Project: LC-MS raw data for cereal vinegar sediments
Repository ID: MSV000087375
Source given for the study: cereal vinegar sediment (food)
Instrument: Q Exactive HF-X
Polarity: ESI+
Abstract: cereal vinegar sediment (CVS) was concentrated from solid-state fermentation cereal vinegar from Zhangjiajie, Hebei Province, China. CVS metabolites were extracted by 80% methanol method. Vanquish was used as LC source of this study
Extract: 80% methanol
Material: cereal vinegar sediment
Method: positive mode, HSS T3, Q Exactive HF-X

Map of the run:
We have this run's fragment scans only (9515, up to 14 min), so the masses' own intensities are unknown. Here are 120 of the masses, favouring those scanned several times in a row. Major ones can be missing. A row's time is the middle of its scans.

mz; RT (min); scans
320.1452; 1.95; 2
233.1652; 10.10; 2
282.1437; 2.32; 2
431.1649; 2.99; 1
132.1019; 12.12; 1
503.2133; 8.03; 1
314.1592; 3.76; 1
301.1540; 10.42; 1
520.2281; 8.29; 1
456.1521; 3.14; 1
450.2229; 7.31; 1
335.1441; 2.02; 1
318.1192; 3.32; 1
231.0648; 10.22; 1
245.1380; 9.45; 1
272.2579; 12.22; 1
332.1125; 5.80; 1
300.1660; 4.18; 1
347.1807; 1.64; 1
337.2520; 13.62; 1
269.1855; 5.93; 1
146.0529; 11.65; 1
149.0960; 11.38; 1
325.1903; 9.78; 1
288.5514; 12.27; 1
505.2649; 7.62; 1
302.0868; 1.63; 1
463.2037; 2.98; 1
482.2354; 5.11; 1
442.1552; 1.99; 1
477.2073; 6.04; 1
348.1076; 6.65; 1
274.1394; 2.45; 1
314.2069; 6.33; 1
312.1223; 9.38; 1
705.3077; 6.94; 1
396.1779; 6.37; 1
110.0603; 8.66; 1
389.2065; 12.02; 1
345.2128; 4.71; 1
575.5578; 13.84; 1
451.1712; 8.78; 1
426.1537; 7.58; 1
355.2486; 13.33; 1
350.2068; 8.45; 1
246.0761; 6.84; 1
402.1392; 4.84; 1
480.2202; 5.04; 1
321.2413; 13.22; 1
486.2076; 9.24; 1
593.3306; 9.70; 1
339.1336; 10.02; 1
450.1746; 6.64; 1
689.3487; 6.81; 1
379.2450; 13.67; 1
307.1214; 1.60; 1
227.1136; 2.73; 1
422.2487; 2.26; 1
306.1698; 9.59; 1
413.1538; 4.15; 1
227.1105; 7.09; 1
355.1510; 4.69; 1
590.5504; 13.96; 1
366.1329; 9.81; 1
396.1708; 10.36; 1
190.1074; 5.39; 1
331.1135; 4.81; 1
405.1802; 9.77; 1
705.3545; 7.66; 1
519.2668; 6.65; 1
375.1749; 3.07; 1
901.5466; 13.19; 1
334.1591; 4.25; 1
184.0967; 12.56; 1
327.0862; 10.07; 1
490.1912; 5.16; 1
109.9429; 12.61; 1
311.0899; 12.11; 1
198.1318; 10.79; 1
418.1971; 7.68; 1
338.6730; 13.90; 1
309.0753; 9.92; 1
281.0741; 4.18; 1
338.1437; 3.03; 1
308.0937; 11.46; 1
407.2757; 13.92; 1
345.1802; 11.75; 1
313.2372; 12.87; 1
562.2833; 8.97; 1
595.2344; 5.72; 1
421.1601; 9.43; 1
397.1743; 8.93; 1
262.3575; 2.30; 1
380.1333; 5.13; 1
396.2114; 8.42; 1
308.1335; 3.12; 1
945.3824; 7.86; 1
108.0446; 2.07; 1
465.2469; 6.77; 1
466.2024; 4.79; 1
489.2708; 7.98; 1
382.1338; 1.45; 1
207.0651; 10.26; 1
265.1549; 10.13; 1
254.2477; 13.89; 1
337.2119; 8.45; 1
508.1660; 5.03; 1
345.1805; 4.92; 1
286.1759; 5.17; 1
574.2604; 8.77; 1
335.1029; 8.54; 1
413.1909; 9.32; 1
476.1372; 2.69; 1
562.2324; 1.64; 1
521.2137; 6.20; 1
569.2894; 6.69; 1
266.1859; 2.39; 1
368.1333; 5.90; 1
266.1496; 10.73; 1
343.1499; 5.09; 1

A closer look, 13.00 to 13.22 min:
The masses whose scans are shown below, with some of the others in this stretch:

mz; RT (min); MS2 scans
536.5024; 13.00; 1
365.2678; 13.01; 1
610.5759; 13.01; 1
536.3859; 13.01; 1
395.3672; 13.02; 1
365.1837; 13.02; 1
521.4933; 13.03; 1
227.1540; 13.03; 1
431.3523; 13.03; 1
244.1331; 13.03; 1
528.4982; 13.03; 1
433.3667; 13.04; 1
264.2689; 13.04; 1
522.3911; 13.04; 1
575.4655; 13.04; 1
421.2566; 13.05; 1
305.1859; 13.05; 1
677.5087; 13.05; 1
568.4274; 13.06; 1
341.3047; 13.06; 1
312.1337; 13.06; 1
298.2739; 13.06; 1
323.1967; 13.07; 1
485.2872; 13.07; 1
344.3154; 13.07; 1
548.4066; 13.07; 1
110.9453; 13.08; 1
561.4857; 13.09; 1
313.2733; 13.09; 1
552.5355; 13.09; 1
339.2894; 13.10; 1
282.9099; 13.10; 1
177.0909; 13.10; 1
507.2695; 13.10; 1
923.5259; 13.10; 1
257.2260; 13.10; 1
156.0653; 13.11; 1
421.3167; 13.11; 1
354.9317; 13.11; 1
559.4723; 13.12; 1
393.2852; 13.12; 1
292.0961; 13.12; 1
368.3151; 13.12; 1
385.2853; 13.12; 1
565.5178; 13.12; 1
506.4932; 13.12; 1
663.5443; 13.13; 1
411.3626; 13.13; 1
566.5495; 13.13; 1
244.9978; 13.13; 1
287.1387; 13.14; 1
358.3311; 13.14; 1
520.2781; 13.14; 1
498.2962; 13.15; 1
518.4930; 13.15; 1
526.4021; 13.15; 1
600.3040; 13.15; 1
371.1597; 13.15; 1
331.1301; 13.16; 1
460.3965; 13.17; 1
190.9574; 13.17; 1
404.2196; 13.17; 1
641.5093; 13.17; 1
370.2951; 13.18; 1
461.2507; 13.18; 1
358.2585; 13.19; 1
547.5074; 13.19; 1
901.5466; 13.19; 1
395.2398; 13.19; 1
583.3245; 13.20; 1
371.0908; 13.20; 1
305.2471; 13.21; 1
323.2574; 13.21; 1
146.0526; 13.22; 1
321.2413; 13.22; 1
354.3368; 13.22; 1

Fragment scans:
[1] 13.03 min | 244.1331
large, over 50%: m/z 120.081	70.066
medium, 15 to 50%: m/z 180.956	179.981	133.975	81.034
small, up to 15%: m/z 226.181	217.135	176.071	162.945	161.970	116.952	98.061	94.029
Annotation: Composition C15H18NO2+; not identified further.
Annotated peaks:
  176.071 = C10H10NO2+ loss of C5H8
  120.081 = C8H10N+ loss of C7H8O2
  98.061 = C5H8NO+ loss of C10H10O
  94.029 = C5H4NO+ loss of C10H14O
  81.034 = C5H5O+ loss of C10H13NO
  70.066 = C4H8N+ loss of C11H10O2

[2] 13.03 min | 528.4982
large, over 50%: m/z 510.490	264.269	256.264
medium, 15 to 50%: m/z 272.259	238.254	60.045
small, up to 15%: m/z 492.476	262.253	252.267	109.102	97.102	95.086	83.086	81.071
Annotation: Likely formula C32H65NO4 ([M+H]+, ion C32H66NO4+). Class: Sphingolipids.
Annotated peaks:
  510.490 = C32H64NO3+ loss of H2O
  272.259 = C16H34NO2+
  264.269 = C18H34N+
  256.264 = C16H34NO+
  238.254 = C16H32N+
  109.102 = C8H13+
  97.102 = C7H13+
  95.086 = C7H11+
  83.086 = C6H11+
  81.071 = C6H9+
  60.045 = C2H6NO+

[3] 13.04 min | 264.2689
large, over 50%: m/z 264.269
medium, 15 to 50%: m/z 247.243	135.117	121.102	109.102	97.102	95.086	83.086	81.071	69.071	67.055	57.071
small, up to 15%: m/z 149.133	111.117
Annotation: Composition C18H34N+; not identified further. Possibly formed in the source.
Annotated peaks:
  264.269 = C18H34N+ (precursor)
  247.243 = C18H31+ loss of NH3
  149.133 = C11H17+ loss of C7H17N
  135.117 = C10H15+ loss of C8H19N
  121.102 = C9H13+ loss of C9H21N
  111.117 = C8H15+ loss of C10H19N
  109.102 = C8H13+ loss of C10H21N
  97.102 = C7H13+ loss of C11H21N
  95.086 = C7H11+ loss of C11H23N
  83.086 = C6H11+ loss of C12H23N
  81.071 = C6H9+ loss of C12H25N
  69.071 = C5H9+ loss of C13H25N
  67.055 = C5H7+ loss of C13H27N
  57.071 = C4H9+

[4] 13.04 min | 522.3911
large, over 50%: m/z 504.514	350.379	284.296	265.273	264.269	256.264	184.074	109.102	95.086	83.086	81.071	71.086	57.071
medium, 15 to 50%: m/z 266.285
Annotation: Tentative formulas, best first: C27H57NO6P+ 0.69. Top candidate: [M+H]+ of C27H56NO6P. If C27H57NO6P+: fragments: 350.379 C24H48N+, 284.296 C18H38NO+, 266.285 C18H36N+, 264.269 C18H34N+, 256.264 C16H34NO+, 184.074 C5H15NO4P+, 109.102 C8H13+, 95.086 C7H11+, 83.086 C6H11+, 81.071 C6H9+, 71.086 C5H11+, 57.071 C4H9+.

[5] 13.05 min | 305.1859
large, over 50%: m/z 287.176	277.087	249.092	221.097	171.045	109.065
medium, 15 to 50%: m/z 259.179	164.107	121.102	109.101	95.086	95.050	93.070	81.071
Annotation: Ion formula probably C17H25N2O3+.

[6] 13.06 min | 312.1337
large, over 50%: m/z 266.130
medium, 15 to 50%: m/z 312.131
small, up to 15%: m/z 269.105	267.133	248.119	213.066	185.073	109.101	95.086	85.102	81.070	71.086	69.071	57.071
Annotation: Likely formula C17H17N3O3 ([M+H]+, ion C17H18N3O3+).
Chance of each structure for C17H17N3O3 [M+H]+:
  CC(C)C(NC(=O)c1cc2c(cn1)[nH]c1ccccc12)C(=O)O, p=31%
  CC(C)C(NC(=O)c1nccc2c1[nH]c1ccccc12)C(=O)O (in silico), p=9%
  none of these, p=60%
Annotated peaks:
  266.130 = C16H16N3O+ loss of CH2O2
  213.066 = C12H9N2O2+ loss of C5H9NO
  95.086 = C7H11+
  71.086 = C5H11+
  57.071 = C4H9+

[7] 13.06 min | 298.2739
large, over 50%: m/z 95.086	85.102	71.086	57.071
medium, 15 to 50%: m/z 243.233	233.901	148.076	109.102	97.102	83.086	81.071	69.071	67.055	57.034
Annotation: Composition C18H36NO2+; not identified further.
Annotated peaks:
  243.233 = C15H31O2+ loss of C3H5N
  109.102 = C8H13+ loss of C10H23NO2
  97.102 = C7H13+
  95.086 = C7H11+
  85.102 = C6H13+
  83.086 = C6H11+
  81.071 = C6H9+
  71.086 = C5H11+
  69.071 = C5H9+
  67.055 = C5H7+
  57.071 = C4H9+
  57.034 = C3H5O+

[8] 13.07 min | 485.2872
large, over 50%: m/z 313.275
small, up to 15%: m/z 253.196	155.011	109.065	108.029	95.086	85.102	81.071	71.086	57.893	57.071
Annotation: Tentatively the lipid LPG 16:0 (C22H45O9P, [M+H]+).
Annotated peaks:
  313.275 = C19H37O3+ loss of C3H9O6P
  253.196 = C19H25+
  155.011 = C3H8O5P+
  109.065 = C7H9O+
  95.086 = C7H11+
  85.102 = C6H13+
  81.071 = C6H9+
  71.086 = C5H11+
  57.071 = C4H9+

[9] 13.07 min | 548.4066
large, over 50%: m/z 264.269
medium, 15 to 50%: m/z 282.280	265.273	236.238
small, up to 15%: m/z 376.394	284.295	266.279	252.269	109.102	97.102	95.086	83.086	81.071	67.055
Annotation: Small ions: 109.102 C8H13+, 97.102 C7H13+, 95.086 C7H11+, 83.086 C6H11+, 81.071 C6H9+, 67.055 C5H7+.

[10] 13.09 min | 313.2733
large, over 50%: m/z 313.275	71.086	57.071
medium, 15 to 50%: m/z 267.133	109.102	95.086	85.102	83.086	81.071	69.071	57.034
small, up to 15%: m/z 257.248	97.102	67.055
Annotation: Composition C19H37O3+; not identified further. Class: Glycerolipids.
Annotated peaks:
  313.275 = C19H37O3+ (precursor)
  257.248 = C16H33O2+ loss of C3H4O
  109.102 = C8H13+
  97.102 = C7H13+
  95.086 = C7H11+
  85.102 = C6H13+
  83.086 = C6H11+
  81.071 = C6H9+
  71.086 = C5H11+
  69.071 = C5H9+
  67.055 = C5H7+
  57.071 = C4H9+
  57.034 = C3H5O+

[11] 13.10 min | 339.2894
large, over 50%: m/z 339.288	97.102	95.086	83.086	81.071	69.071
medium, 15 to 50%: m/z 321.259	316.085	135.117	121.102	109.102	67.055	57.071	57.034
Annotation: MG 18:1, C21H40O4, [M+H-H2O]+ (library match).
Annotated peaks:
  339.288 = C21H39O3+ (precursor)
  135.117 = C10H15+
  121.102 = C9H13+
  109.102 = C8H13+
  97.102 = C7H13+
  95.086 = C7H11+
  83.086 = C6H11+
  81.071 = C6H9+
  69.071 = C5H9+
  67.055 = C5H7+
  57.071 = C4H9+
  57.034 = C3H5O+

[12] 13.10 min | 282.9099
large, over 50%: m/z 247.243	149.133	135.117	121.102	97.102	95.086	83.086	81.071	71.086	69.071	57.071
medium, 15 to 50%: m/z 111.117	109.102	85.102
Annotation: Small ions: 81.071 C6H9+, 71.086 C5H11+, 69.071 C5H9+, 57.071 C4H9+.

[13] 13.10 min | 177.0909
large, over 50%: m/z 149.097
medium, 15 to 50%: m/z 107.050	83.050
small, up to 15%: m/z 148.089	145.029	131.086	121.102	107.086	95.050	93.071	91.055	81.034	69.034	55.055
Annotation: Composition C11H13O2+; not identified further. Possibly formed in the source.
Annotated peaks:
  149.097 = C10H13O+ loss of CO
  131.086 = C10H11+ loss of CH2O2
  121.102 = C9H13+ loss of C2O2
  107.086 = C8H11+ loss of C3H2O2
  107.050 = C7H7O+ loss of C4H6O
  93.071 = C7H9+ loss of C4H4O2
  91.055 = C7H7+ loss of C4H6O2
  83.050 = C5H7O+ loss of C6H6O
  81.034 = C5H5O+ loss of C6H8O
  69.034 = C4H5O+ loss of C7H8O

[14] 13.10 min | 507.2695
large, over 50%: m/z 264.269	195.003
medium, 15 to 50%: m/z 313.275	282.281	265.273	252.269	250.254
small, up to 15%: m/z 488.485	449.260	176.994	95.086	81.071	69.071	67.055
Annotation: Comes out with scan 8, and together they fit one molecule, C22H45O9P, as [M+H]+ there and [M+Na]+ here. So this ion is probably C22H45NaO9P+.

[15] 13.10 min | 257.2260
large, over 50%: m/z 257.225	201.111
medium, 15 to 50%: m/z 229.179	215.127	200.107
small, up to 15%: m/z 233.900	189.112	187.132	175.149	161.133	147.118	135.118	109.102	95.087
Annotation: Small ions: 161.133 C12H17+, 147.118 C11H15+, 135.118 C10H15+, 109.102 C8H13+, 95.087 C7H11+.

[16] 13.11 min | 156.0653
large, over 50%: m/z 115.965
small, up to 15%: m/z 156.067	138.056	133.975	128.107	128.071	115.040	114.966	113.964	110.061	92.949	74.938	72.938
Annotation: Ion formula probably C7H10NO3+. The call may need more than this one scan. Much of the strong signal is not assigned to this ion.

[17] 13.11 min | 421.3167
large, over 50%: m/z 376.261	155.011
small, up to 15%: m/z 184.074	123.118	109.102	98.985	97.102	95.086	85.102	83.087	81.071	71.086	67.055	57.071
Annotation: Losses from the precursor: C2H7N to 376.261. Small ions: 109.102 C8H13+, 97.102 C7H13+, 95.086 C7H11+, 85.102 C6H13+, 81.071 C6H9+, 71.086 C5H11+.

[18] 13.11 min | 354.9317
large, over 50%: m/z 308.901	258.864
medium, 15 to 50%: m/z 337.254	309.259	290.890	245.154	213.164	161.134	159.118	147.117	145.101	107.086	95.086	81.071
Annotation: Small ions: 147.117 C11H15+, 145.101 C11H13+, 107.086 C8H11+, 95.086 C7H11+, 81.071 C6H9+.

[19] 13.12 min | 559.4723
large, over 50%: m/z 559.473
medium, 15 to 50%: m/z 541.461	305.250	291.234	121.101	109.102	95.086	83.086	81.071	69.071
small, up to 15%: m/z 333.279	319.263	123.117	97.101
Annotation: Composition C36H63O4+; not identified further.
Annotated peaks:
  559.473 = C36H63O4+ (precursor)
  305.250 = C20H33O2+
  291.234 = C19H31O2+
  123.117 = C9H15+
  121.101 = C9H13+
  109.102 = C8H13+
  97.101 = C7H13+
  95.086 = C7H11+
  83.086 = C6H11+
  81.071 = C6H9+
  69.071 = C5H9+

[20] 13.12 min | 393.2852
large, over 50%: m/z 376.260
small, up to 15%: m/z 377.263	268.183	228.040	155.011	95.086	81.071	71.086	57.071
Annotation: Ion formula probably C21H37N4O3+. A better scan would help confirm this.
Annotated peaks:
  376.260 = C21H34N3O3+ loss of NH3

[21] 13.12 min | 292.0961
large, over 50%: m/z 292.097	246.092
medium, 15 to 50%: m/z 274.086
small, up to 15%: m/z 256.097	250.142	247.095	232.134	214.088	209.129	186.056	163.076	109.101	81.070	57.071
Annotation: Tentative formulas, best first: C10H18N3O5S+ 0.20. Losses from the precursor: CH2O2 to 246.092. Small ions: 81.070 C6H9+.

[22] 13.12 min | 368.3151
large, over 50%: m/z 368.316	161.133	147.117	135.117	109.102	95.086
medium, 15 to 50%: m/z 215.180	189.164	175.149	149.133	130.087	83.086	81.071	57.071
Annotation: Ion formula probably C22H42NO3+.
Annotated peaks:
  368.316 = C22H42NO3+ (precursor)
  189.164 = C14H21+
  175.149 = C13H19+
  161.133 = C12H17+
  149.133 = C11H17+
  147.117 = C11H15+
  135.117 = C10H15+
  130.087 = C6H12NO2+
  109.102 = C8H13+
  95.086 = C7H11+
  83.086 = C6H11+
  81.071 = C6H9+
  57.071 = C4H9+

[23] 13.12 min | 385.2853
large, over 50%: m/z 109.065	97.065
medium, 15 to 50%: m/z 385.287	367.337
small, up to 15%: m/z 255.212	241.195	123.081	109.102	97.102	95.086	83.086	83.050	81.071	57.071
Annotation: Tentative formulas, best first: C22H42O3P+ 0.65; C24H37N2O2+ 0.27. If C22H42O3P+: assigned product ions: 255.212 C19H27+, 109.102 C8H13+, 97.102 C7H13+, 95.086 C7H11+, 83.086 C6H11+, 81.071 C6H9+, 57.071 C4H9+.

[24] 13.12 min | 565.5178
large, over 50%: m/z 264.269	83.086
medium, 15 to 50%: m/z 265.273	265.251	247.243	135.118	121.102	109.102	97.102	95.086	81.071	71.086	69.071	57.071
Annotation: Ion formula probably C36H69O4+. A better scan would help confirm this.
Annotated peaks:
  247.243 = C18H31+
  135.118 = C10H15+
  121.102 = C9H13+
  109.102 = C8H13+
  97.102 = C7H13+
  95.086 = C7H11+
  83.086 = C6H11+
  81.071 = C6H9+
  71.086 = C5H11+
  69.071 = C5H9+
  57.071 = C4H9+

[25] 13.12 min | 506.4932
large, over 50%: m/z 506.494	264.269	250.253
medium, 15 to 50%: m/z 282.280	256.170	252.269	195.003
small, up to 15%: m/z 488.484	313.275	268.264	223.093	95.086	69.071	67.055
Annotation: Level 3: Cer 33:1;O2 | C33H65NO3 | [M+H-H2O]+.
Annotated peaks:
  506.494 = C33H64NO2+ (precursor)
  488.484 = C33H62NO+ loss of H2O
  282.280 = C18H36NO+
  268.264 = C17H34NO+
  264.269 = C18H34N+
  252.269 = C17H34N+
  250.253 = C17H32N+
  95.086 = C7H11+
  69.071 = C5H9+
  67.055 = C5H7+

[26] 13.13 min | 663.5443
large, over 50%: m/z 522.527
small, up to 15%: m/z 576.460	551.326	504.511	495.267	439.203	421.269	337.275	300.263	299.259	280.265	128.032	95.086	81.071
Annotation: Lipid PE-Cer 34:0;O2 (C36H75N2O6P, [M+H]+); chains and positions are not fixed.
Annotated peaks:
  522.527 = C34H68NO2+ loss of C2H8NO4P
  299.259 = C18H35O3+
  95.086 = C7H11+
  81.071 = C6H9+

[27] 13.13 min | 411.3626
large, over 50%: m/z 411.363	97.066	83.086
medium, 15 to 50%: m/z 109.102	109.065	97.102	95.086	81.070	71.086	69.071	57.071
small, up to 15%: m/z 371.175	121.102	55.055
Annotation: Composition C29H47O+; not identified further. Class: Steroids and steroid derivatives.
Annotated peaks:
  411.363 = C29H47O+ (precursor)
  121.102 = C9H13+
  109.102 = C8H13+
  109.065 = C7H9O+
  97.102 = C7H13+
  97.066 = C6H9O+
  95.086 = C7H11+
  83.086 = C6H11+
  81.070 = C6H9+
  71.086 = C5H11+
  69.071 = C5H9+
  57.071 = C4H9+
  55.055 = C4H7+

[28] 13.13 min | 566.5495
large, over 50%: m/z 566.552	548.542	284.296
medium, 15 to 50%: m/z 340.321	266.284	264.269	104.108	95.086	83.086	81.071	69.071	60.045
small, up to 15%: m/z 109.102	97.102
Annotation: Lipid: Cer 18:1;O2/18:0 (C36H71NO3, [M+H]+).
Annotated peaks:
  566.552 = C36H72NO3+ (precursor)
  548.542 = C36H70NO2+ loss of H2O
  284.296 = C18H38NO+
  264.269 = C18H34N+
  109.102 = C8H13+
  97.102 = C7H13+
  95.086 = C7H11+
  83.086 = C6H11+
  81.071 = C6H9+
  69.071 = C5H9+
  60.045 = C2H6NO+

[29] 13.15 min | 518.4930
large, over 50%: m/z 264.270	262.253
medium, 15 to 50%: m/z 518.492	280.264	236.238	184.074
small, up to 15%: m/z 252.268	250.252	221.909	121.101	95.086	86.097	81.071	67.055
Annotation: ceramide; Cer 34:2;O2; C34H65NO3; [M+H-H2O]+.
Annotated peaks:
  518.492 = C34H64NO2+ (precursor)
  280.264 = C18H34NO+
  264.270 = C18H34N+
  262.253 = C18H32N+
  236.238 = C16H30N+
  121.101 = C9H13+
  95.086 = C7H11+
  81.071 = C6H9+
  67.055 = C5H7+

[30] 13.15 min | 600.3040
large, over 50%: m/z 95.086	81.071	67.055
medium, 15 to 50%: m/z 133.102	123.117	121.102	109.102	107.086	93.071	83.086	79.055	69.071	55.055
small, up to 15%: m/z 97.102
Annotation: Tentative formulas, best first: C26H50NO12S+ 0.82. If C26H50NO12S+: fragment formulas: 133.102 C10H13+, 123.117 C9H15+, 121.102 C9H13+, 109.102 C8H13+, 107.086 C8H11+, 97.102 C7H13+, 95.086 C7H11+, 93.071 C7H9+, 83.086 C6H11+, 81.071 C6H9+, 79.055 C6H7+, 69.071 C5H9+, 67.055 C5H7+, 55.055 C4H7+.

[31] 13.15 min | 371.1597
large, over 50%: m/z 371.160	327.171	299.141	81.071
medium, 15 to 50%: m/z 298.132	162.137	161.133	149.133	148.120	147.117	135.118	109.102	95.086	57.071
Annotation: Ion C20H23N2O5+; neutral C20H22N2O5, RDBE 11; structure open.
Annotated peaks:
  371.160 = C20H23N2O5+ (precursor)
  327.171 = C19H23N2O3+ loss of CO2
  299.141 = C17H19N2O3+ loss of C3H4O2
  298.132 = C17H18N2O3+•
  161.133 = C12H17+
  149.133 = C11H17+
  147.117 = C11H15+
  135.118 = C10H15+
  109.102 = C8H13+
  95.086 = C7H11+
  81.071 = C6H9+
  57.071 = C4H9+

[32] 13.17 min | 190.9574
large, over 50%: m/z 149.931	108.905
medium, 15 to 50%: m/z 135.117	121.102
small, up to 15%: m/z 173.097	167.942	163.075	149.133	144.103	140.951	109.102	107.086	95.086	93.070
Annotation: Not annotated.

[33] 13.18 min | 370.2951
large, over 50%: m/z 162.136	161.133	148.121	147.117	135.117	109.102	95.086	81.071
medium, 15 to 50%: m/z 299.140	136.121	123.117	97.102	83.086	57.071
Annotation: Composition C21H40NO4+; not identified further.
Annotated peaks:
  161.133 = C12H17+
  147.117 = C11H15+
  135.117 = C10H15+
  123.117 = C9H15+
  109.102 = C8H13+
  97.102 = C7H13+
  95.086 = C7H11+
  83.086 = C6H11+
  81.071 = C6H9+
  57.071 = C4H9+

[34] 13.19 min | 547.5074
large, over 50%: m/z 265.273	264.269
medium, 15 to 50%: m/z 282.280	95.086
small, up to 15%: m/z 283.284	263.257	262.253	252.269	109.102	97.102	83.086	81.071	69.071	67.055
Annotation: Ion formula probably C36H67O3+. Another ion of the same compound would help confirm this. Much of the strong signal is not assigned to this ion.

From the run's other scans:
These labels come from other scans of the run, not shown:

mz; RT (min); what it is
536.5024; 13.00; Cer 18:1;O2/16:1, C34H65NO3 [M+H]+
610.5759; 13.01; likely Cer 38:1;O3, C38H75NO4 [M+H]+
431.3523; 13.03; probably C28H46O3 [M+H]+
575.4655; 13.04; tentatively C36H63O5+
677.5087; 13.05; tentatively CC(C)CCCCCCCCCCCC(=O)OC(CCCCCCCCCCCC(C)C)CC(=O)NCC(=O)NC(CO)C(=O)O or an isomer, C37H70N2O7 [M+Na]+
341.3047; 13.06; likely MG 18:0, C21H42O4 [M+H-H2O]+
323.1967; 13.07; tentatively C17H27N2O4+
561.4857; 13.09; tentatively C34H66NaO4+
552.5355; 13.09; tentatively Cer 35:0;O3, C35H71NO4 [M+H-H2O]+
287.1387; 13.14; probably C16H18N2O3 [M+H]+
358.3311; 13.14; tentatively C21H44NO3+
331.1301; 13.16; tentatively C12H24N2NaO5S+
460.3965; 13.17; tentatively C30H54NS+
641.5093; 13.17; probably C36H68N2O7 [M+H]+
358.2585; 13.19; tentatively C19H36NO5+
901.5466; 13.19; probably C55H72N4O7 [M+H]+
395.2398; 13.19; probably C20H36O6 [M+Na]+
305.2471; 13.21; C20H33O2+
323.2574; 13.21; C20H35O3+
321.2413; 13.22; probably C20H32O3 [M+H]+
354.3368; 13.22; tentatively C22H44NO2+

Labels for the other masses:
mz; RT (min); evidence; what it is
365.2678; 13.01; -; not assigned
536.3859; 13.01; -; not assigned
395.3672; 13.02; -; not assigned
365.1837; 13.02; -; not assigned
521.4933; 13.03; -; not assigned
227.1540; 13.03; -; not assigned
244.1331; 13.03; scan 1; C15H18NO2+
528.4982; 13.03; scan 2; probably C32H65NO4 [M+H]+
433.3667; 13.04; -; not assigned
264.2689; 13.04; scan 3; C18H34N+
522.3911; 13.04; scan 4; not assigned
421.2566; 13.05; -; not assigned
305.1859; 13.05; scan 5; tentatively C17H25N2O3+
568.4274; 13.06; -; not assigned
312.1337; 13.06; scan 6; probably C17H17N3O3 [M+H]+
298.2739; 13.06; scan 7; C18H36NO2+
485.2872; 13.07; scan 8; tentatively LPG 16:0, C22H45O9P [M+H]+
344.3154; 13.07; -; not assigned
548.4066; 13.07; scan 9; not assigned
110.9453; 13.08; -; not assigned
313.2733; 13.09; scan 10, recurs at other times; C19H37O3+ (perhaps background, or a peak's tail)
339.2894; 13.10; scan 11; putatively MG 18:1, C21H40O4 [M+H-H2O]+
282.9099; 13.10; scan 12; not assigned
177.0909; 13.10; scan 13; C11H13O2+
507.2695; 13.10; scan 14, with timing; probably [M+Na]+ of the molecule that gives 485.2872 (tentatively LPG 16:0)
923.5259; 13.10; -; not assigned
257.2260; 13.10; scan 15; not assigned
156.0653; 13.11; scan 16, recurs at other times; tentatively C7H10NO3+ (the spectrum may be mixed) (perhaps background, or a peak's tail)
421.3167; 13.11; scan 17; not assigned
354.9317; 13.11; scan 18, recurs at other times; not assigned (perhaps background, or a peak's tail)
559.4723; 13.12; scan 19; C36H63O4+
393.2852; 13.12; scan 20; tentatively C21H37N4O3+
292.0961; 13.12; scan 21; not assigned
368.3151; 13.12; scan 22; tentatively C22H42NO3+
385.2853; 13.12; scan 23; not assigned
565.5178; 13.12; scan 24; tentatively C36H69O4+
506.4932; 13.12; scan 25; Cer 33:1;O2, C33H65NO3 [M+H-H2O]+
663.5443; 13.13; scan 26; PE-Cer 34:0;O2, C36H75N2O6P [M+H]+
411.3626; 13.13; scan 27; C29H47O+
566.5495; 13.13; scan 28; Cer 18:1;O2/18:0, C36H71NO3 [M+H]+
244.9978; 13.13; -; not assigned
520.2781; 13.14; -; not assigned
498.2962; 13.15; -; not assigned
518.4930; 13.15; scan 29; Cer 34:2;O2, C34H65NO3 [M+H-H2O]+
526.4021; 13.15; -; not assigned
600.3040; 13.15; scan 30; not assigned
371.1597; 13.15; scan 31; C20H23N2O5+
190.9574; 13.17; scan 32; not assigned
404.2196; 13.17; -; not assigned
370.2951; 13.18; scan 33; C21H40NO4+
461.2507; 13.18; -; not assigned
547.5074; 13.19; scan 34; tentatively C36H67O3+ (the spectrum may be mixed)
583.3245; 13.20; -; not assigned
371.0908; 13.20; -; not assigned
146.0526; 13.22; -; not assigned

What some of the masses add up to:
- At 13.07 min, 2 masses probably come from one molecule, tentatively LPG 16:0 (C22H45O9P): 485.2872 [M+H]+ and 507.2695 [M+Na]+.